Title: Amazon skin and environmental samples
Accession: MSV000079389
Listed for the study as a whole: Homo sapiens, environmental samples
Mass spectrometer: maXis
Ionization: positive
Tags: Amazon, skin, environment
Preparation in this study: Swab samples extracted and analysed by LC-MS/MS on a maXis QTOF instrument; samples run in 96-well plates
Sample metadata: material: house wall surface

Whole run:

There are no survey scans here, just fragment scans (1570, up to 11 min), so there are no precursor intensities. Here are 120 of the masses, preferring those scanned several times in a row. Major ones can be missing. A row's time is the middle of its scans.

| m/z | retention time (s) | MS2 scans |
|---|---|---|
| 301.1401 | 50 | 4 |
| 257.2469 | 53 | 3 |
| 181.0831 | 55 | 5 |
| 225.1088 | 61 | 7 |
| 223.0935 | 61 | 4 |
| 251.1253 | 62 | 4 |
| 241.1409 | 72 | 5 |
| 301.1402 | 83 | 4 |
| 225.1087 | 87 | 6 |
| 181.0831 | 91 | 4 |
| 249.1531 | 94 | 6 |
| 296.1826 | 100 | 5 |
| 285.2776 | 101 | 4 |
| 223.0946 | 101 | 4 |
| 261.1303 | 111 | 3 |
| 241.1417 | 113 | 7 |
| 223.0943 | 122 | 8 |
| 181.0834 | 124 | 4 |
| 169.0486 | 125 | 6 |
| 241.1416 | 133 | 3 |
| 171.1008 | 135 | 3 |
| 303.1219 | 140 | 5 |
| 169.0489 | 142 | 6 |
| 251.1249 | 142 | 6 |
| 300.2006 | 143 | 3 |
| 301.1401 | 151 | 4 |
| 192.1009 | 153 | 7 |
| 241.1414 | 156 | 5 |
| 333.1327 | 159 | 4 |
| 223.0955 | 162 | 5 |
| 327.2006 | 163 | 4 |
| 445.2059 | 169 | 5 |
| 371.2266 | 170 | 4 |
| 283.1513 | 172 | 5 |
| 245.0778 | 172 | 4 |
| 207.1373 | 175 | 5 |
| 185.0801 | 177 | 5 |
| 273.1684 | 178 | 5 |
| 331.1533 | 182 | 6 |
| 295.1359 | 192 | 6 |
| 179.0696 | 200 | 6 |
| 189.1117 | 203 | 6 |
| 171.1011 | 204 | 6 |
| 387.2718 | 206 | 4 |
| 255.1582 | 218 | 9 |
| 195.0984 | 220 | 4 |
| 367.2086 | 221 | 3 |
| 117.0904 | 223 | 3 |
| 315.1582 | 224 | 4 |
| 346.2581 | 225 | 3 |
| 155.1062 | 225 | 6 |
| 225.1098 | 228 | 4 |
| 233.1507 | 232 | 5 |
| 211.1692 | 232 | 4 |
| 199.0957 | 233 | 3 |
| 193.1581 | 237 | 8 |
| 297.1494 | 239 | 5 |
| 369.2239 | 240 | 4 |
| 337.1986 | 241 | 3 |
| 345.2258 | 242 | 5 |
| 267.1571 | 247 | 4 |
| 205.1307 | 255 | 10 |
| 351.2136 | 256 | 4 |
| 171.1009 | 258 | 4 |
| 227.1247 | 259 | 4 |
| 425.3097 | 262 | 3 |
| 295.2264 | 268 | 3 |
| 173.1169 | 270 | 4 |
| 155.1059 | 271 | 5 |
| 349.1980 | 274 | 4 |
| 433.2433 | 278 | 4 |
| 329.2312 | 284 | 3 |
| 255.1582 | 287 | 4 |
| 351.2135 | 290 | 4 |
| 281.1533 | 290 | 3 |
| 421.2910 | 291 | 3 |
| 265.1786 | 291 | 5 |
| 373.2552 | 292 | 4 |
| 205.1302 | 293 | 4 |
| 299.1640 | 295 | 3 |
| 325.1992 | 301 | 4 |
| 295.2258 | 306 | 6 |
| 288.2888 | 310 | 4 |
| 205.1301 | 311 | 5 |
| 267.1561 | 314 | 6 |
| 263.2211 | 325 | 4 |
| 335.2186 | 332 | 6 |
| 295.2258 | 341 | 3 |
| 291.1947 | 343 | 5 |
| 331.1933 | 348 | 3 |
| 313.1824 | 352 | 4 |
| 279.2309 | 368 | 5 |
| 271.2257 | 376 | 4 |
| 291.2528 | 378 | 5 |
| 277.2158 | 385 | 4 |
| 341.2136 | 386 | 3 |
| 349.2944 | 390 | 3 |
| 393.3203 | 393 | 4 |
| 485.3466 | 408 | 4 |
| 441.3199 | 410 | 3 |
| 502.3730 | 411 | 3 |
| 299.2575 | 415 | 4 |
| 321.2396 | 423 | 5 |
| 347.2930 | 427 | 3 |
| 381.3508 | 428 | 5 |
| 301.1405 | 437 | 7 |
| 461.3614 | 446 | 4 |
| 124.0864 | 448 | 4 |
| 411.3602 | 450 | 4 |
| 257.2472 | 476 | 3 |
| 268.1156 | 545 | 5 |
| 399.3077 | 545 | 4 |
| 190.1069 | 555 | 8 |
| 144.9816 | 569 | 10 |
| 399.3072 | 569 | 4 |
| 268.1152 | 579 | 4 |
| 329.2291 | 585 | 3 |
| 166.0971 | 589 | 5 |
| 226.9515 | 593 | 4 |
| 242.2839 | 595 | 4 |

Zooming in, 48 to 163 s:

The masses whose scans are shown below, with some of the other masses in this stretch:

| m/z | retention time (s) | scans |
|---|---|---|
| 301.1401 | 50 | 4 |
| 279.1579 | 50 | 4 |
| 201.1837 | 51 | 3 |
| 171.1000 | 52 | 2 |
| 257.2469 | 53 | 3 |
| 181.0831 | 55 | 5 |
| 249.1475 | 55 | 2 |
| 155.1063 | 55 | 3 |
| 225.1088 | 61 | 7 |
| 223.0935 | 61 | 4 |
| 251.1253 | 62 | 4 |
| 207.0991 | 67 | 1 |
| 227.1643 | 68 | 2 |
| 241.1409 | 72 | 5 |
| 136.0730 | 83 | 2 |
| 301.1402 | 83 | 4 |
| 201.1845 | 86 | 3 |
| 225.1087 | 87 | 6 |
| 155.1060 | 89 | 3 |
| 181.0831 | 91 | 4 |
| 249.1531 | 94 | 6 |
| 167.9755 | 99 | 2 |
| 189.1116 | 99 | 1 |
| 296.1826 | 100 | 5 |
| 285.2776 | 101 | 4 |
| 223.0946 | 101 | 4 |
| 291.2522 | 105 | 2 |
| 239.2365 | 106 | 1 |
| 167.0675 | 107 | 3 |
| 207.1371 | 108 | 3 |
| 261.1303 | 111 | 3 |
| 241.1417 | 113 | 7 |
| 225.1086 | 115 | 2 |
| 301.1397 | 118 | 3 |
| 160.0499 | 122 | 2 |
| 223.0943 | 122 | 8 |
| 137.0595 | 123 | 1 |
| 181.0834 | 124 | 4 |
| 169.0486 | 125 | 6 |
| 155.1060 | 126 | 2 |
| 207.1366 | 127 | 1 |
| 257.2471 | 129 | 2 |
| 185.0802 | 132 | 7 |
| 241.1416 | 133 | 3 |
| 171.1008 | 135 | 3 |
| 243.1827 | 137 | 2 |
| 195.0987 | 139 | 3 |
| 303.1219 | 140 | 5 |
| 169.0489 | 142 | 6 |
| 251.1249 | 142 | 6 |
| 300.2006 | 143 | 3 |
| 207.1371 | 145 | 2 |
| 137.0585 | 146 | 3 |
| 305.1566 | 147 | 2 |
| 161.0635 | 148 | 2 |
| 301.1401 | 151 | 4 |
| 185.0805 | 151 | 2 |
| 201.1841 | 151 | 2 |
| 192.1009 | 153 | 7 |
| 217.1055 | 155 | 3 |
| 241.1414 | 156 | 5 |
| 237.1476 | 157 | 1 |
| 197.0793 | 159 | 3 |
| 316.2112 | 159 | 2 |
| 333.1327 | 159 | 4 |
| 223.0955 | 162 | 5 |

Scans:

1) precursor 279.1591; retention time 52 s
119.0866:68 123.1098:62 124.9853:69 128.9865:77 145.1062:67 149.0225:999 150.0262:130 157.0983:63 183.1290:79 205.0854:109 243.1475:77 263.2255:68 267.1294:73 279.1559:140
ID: C16H23O4+; most likely C16H22O4 as [M+H]+. No structure assigned. (p = 0.90). Class: Benzene and substituted derivatives.
Peaks: 119.0866: C9H11+; 149.0225: C8H5O3+; 205.0854: C12H13O3+ (loss of C4H10O); 279.1559: C16H23O4+ (precursor)
Ranked candidates for C16H22O4 [M+H]+: Dibutyl phthalate, CCCCOC(=O)c1ccccc1C(=O)OCCCC (0.24); none of these (0.76)

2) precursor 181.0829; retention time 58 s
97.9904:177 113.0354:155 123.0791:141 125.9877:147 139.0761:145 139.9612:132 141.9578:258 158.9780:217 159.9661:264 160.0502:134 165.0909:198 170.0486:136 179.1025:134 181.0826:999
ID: Best ion formula, uncertain: C8H14NaO3+. Another ion of the same compound would help confirm this. Some main peaks are unassigned, so the spectrum may be mixed.

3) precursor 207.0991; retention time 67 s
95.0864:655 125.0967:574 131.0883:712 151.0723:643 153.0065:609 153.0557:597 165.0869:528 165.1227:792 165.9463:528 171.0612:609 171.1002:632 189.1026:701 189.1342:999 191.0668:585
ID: Small ions: 125.0967 C8H13O+, 95.0864 C7H11+. No formula scored well. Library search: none.

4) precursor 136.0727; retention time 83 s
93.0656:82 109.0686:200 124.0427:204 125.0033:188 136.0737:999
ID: Best ion formula, uncertain: C6H11NNaO+. A better scan would help confirm this.

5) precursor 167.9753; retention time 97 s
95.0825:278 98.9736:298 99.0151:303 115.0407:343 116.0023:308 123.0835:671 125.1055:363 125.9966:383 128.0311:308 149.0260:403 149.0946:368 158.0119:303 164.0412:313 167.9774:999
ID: No formula scored well. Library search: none.

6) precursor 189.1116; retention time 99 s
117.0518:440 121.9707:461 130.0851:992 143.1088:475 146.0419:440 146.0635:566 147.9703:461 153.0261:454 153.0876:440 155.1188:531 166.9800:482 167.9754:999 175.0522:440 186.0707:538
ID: Best ion formula, uncertain: C9H17O4+. This spectrum alone may not be enough to confirm it. Some main peaks are unassigned, so the spectrum may be mixed.

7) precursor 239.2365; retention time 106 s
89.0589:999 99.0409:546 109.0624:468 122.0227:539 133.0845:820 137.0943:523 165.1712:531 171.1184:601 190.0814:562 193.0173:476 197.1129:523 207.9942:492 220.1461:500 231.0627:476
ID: Best ion formula, uncertain: C16H31O+. A better scan would help confirm this. Some main peaks are unassigned, so the spectrum may be mixed.

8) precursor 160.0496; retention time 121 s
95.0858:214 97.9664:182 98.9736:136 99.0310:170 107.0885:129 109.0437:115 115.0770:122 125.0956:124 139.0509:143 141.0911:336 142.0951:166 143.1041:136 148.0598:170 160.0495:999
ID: No formula scored well. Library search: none.

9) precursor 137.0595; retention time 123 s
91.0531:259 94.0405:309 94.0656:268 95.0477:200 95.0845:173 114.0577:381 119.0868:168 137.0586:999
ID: Best ion formula, uncertain: C8H9O2+. May be an in-source fragment.

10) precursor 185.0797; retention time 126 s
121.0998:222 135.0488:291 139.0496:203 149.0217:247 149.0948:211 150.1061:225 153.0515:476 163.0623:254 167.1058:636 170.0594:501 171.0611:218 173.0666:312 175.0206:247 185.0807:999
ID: Best ion formula, uncertain: C9H13O4+. A better scan would help confirm this. Some main peaks are unassigned, so the spectrum may be mixed.

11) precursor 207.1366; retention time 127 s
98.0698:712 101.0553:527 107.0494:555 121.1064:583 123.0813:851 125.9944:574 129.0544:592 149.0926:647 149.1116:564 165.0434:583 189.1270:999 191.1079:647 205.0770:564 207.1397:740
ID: Mass differences fit H2O to 189.1270. Small ions: 107.0494 C7H7O+. No formula scored well. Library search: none.

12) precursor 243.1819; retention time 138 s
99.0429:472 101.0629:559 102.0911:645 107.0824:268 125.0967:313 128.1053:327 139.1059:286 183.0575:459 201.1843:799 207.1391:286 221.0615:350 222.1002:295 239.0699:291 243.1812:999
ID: No formula scored well. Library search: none.

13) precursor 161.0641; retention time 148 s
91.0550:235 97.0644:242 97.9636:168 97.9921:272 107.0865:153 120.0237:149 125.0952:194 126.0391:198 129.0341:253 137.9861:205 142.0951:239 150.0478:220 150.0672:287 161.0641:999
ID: No formula scored well. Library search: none.

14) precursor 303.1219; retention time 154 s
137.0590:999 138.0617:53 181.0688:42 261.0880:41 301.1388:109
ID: C17H19O5+; most likely C17H18O5 as [M+H]+. No structure assigned. A better scan would help confirm this. (p = 0.77).
Peaks: 137.0590: C8H9O2+

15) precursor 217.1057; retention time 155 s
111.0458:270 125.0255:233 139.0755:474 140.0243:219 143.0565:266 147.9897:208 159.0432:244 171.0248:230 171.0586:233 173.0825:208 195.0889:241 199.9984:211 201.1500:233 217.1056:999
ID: Best ion formula, uncertain: C10H17O5+. This spectrum alone may not be enough to confirm it. Some main peaks are unassigned, so the spectrum may be mixed.

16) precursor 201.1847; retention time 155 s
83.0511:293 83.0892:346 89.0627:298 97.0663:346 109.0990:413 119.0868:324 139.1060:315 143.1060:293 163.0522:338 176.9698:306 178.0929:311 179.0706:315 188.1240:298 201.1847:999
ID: Best ion formula, uncertain: C12H25O2+. Some main peaks are unassigned, so the spectrum may be mixed.

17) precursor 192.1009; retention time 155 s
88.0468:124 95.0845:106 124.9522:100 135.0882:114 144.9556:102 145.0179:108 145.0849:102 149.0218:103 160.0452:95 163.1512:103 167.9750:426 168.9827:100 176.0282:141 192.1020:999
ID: Best ion formula, uncertain: C11H14NO2+. A better scan would help confirm this. Some main peaks are unassigned, so the spectrum may be mixed.

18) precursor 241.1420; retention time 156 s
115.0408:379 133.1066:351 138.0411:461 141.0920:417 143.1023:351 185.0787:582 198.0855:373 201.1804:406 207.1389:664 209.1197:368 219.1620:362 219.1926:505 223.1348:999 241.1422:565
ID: Best ion formula, uncertain: C13H21O4+. A better scan would help confirm this. Some main peaks are unassigned, so the spectrum may be mixed.

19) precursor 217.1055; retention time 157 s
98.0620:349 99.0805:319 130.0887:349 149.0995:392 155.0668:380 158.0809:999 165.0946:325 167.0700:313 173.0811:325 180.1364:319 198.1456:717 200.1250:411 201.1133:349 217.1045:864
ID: No formula scored well. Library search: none.

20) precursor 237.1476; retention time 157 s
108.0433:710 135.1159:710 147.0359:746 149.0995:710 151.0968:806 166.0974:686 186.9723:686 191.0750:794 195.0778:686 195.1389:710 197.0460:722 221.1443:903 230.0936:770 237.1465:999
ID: No formula scored well. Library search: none.

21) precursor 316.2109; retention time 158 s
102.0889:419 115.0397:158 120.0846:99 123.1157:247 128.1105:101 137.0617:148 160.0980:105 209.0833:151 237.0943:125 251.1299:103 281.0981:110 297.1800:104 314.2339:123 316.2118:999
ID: Small ions: 115.0397 C5H7O3+. No formula scored well. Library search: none.

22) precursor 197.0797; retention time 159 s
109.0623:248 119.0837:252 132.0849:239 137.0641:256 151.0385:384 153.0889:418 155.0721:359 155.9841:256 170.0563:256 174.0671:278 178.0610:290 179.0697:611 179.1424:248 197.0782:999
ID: Mass differences fit H2O to 179.0697, CO2 to 153.0889, C2H6O to 151.0385. No formula scored well. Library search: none.

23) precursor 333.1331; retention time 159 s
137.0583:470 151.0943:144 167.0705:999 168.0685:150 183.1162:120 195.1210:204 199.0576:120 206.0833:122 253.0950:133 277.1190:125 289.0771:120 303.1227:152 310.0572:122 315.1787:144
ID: Best ion formula, uncertain: C18H21O6+. Some main peaks are unassigned, so the spectrum may be mixed.

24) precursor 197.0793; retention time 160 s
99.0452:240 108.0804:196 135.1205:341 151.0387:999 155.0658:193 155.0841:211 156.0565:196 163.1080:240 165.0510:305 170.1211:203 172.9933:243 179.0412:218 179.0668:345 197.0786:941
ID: Composition C8H14NaO4+; not identified further. Another ion of the same compound would help confirm this. Some main peaks are unassigned, so the spectrum may be mixed.

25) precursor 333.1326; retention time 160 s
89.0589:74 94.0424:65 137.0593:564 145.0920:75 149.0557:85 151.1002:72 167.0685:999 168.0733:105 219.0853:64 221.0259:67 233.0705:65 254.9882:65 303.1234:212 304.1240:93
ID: Best ion formula, uncertain: C18H21O6+. Some main peaks are unassigned, so the spectrum may be mixed.

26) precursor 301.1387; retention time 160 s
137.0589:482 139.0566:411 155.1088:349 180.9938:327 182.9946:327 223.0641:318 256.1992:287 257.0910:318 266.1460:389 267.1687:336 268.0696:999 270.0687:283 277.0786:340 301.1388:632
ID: No formula scored well. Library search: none.

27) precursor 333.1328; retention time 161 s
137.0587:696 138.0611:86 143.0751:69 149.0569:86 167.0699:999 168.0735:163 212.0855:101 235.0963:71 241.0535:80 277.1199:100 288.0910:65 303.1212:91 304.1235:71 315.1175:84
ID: Composition C18H21O6+; not identified further. (p = 0.94).
Peaks: 137.0587: C8H9O2+; 167.0699: C9H11O3+; 235.0963: C13H15O4+ (loss of C5H6O2); 303.1212: C17H19O5+ (loss of CH2O)

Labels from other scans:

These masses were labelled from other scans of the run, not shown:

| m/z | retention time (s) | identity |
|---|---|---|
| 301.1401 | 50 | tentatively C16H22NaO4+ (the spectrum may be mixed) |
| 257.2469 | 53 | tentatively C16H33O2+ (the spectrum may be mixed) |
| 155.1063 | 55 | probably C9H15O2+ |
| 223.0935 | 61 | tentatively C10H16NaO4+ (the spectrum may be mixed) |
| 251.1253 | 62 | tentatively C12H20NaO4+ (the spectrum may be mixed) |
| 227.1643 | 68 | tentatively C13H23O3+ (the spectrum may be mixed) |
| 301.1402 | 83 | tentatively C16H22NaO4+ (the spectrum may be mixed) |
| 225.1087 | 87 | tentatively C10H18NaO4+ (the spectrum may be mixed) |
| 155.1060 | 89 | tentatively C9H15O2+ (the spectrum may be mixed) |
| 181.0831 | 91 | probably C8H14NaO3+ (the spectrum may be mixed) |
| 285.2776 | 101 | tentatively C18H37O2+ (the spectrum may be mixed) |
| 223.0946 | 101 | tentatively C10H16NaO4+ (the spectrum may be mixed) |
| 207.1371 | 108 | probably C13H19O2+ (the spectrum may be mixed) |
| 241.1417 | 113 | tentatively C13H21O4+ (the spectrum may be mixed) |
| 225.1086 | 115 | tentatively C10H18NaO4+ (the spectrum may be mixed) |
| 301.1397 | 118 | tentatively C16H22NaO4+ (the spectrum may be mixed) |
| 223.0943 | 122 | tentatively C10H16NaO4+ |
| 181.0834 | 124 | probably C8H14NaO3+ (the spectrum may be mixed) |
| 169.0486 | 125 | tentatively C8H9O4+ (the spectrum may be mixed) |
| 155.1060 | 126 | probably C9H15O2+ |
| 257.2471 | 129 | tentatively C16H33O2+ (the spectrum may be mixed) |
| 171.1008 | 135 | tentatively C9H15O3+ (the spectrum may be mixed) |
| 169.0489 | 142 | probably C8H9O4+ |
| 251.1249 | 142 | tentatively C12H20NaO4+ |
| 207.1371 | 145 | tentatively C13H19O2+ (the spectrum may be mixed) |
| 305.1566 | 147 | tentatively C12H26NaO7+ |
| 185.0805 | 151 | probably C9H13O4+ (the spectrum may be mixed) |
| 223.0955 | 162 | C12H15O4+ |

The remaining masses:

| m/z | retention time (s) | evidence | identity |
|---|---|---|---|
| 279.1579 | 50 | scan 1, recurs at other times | probably C16H22O4 [M+H]+ (perhaps background, or a peak's tail) |
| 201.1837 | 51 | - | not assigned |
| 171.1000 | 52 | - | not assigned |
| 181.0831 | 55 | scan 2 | tentatively C8H14NaO3+ (the spectrum may be mixed) |
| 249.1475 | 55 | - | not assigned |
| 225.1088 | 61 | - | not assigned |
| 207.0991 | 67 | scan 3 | not assigned |
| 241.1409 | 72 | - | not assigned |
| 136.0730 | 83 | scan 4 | tentatively C6H11NNaO+ |
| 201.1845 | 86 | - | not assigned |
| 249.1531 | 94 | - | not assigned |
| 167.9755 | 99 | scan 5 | not assigned |
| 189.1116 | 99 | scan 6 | tentatively C9H17O4+ (the spectrum may be mixed) |
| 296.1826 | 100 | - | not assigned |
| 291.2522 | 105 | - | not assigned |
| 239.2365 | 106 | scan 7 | tentatively C16H31O+ (the spectrum may be mixed) |
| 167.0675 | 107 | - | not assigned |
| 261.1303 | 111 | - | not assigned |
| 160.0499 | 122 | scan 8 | not assigned |
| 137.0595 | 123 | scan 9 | tentatively C8H9O2+ |
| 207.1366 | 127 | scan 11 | not assigned |
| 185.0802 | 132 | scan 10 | tentatively C9H13O4+ (the spectrum may be mixed) |
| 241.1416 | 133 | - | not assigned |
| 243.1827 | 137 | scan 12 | not assigned |
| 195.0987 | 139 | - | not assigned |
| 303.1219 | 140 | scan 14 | probably C17H18O5 [M+H]+ |
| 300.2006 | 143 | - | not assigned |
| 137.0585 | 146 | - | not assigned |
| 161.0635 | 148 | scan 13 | not assigned |
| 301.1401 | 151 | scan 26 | not assigned |
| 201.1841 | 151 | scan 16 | tentatively C12H25O2+ (the spectrum may be mixed) |
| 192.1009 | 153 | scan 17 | tentatively C11H14NO2+ (the spectrum may be mixed) |
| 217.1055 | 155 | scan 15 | tentatively C10H17O5+ (the spectrum may be mixed) |
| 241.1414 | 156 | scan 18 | tentatively C13H21O4+ (the spectrum may be mixed) |
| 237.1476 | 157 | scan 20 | not assigned |
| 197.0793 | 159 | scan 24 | probably C8H14NaO4+ (the spectrum may be mixed) |
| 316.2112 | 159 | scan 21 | not assigned |
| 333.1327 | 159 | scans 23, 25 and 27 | tentatively C18H21O6+ (the spectrum may be mixed) |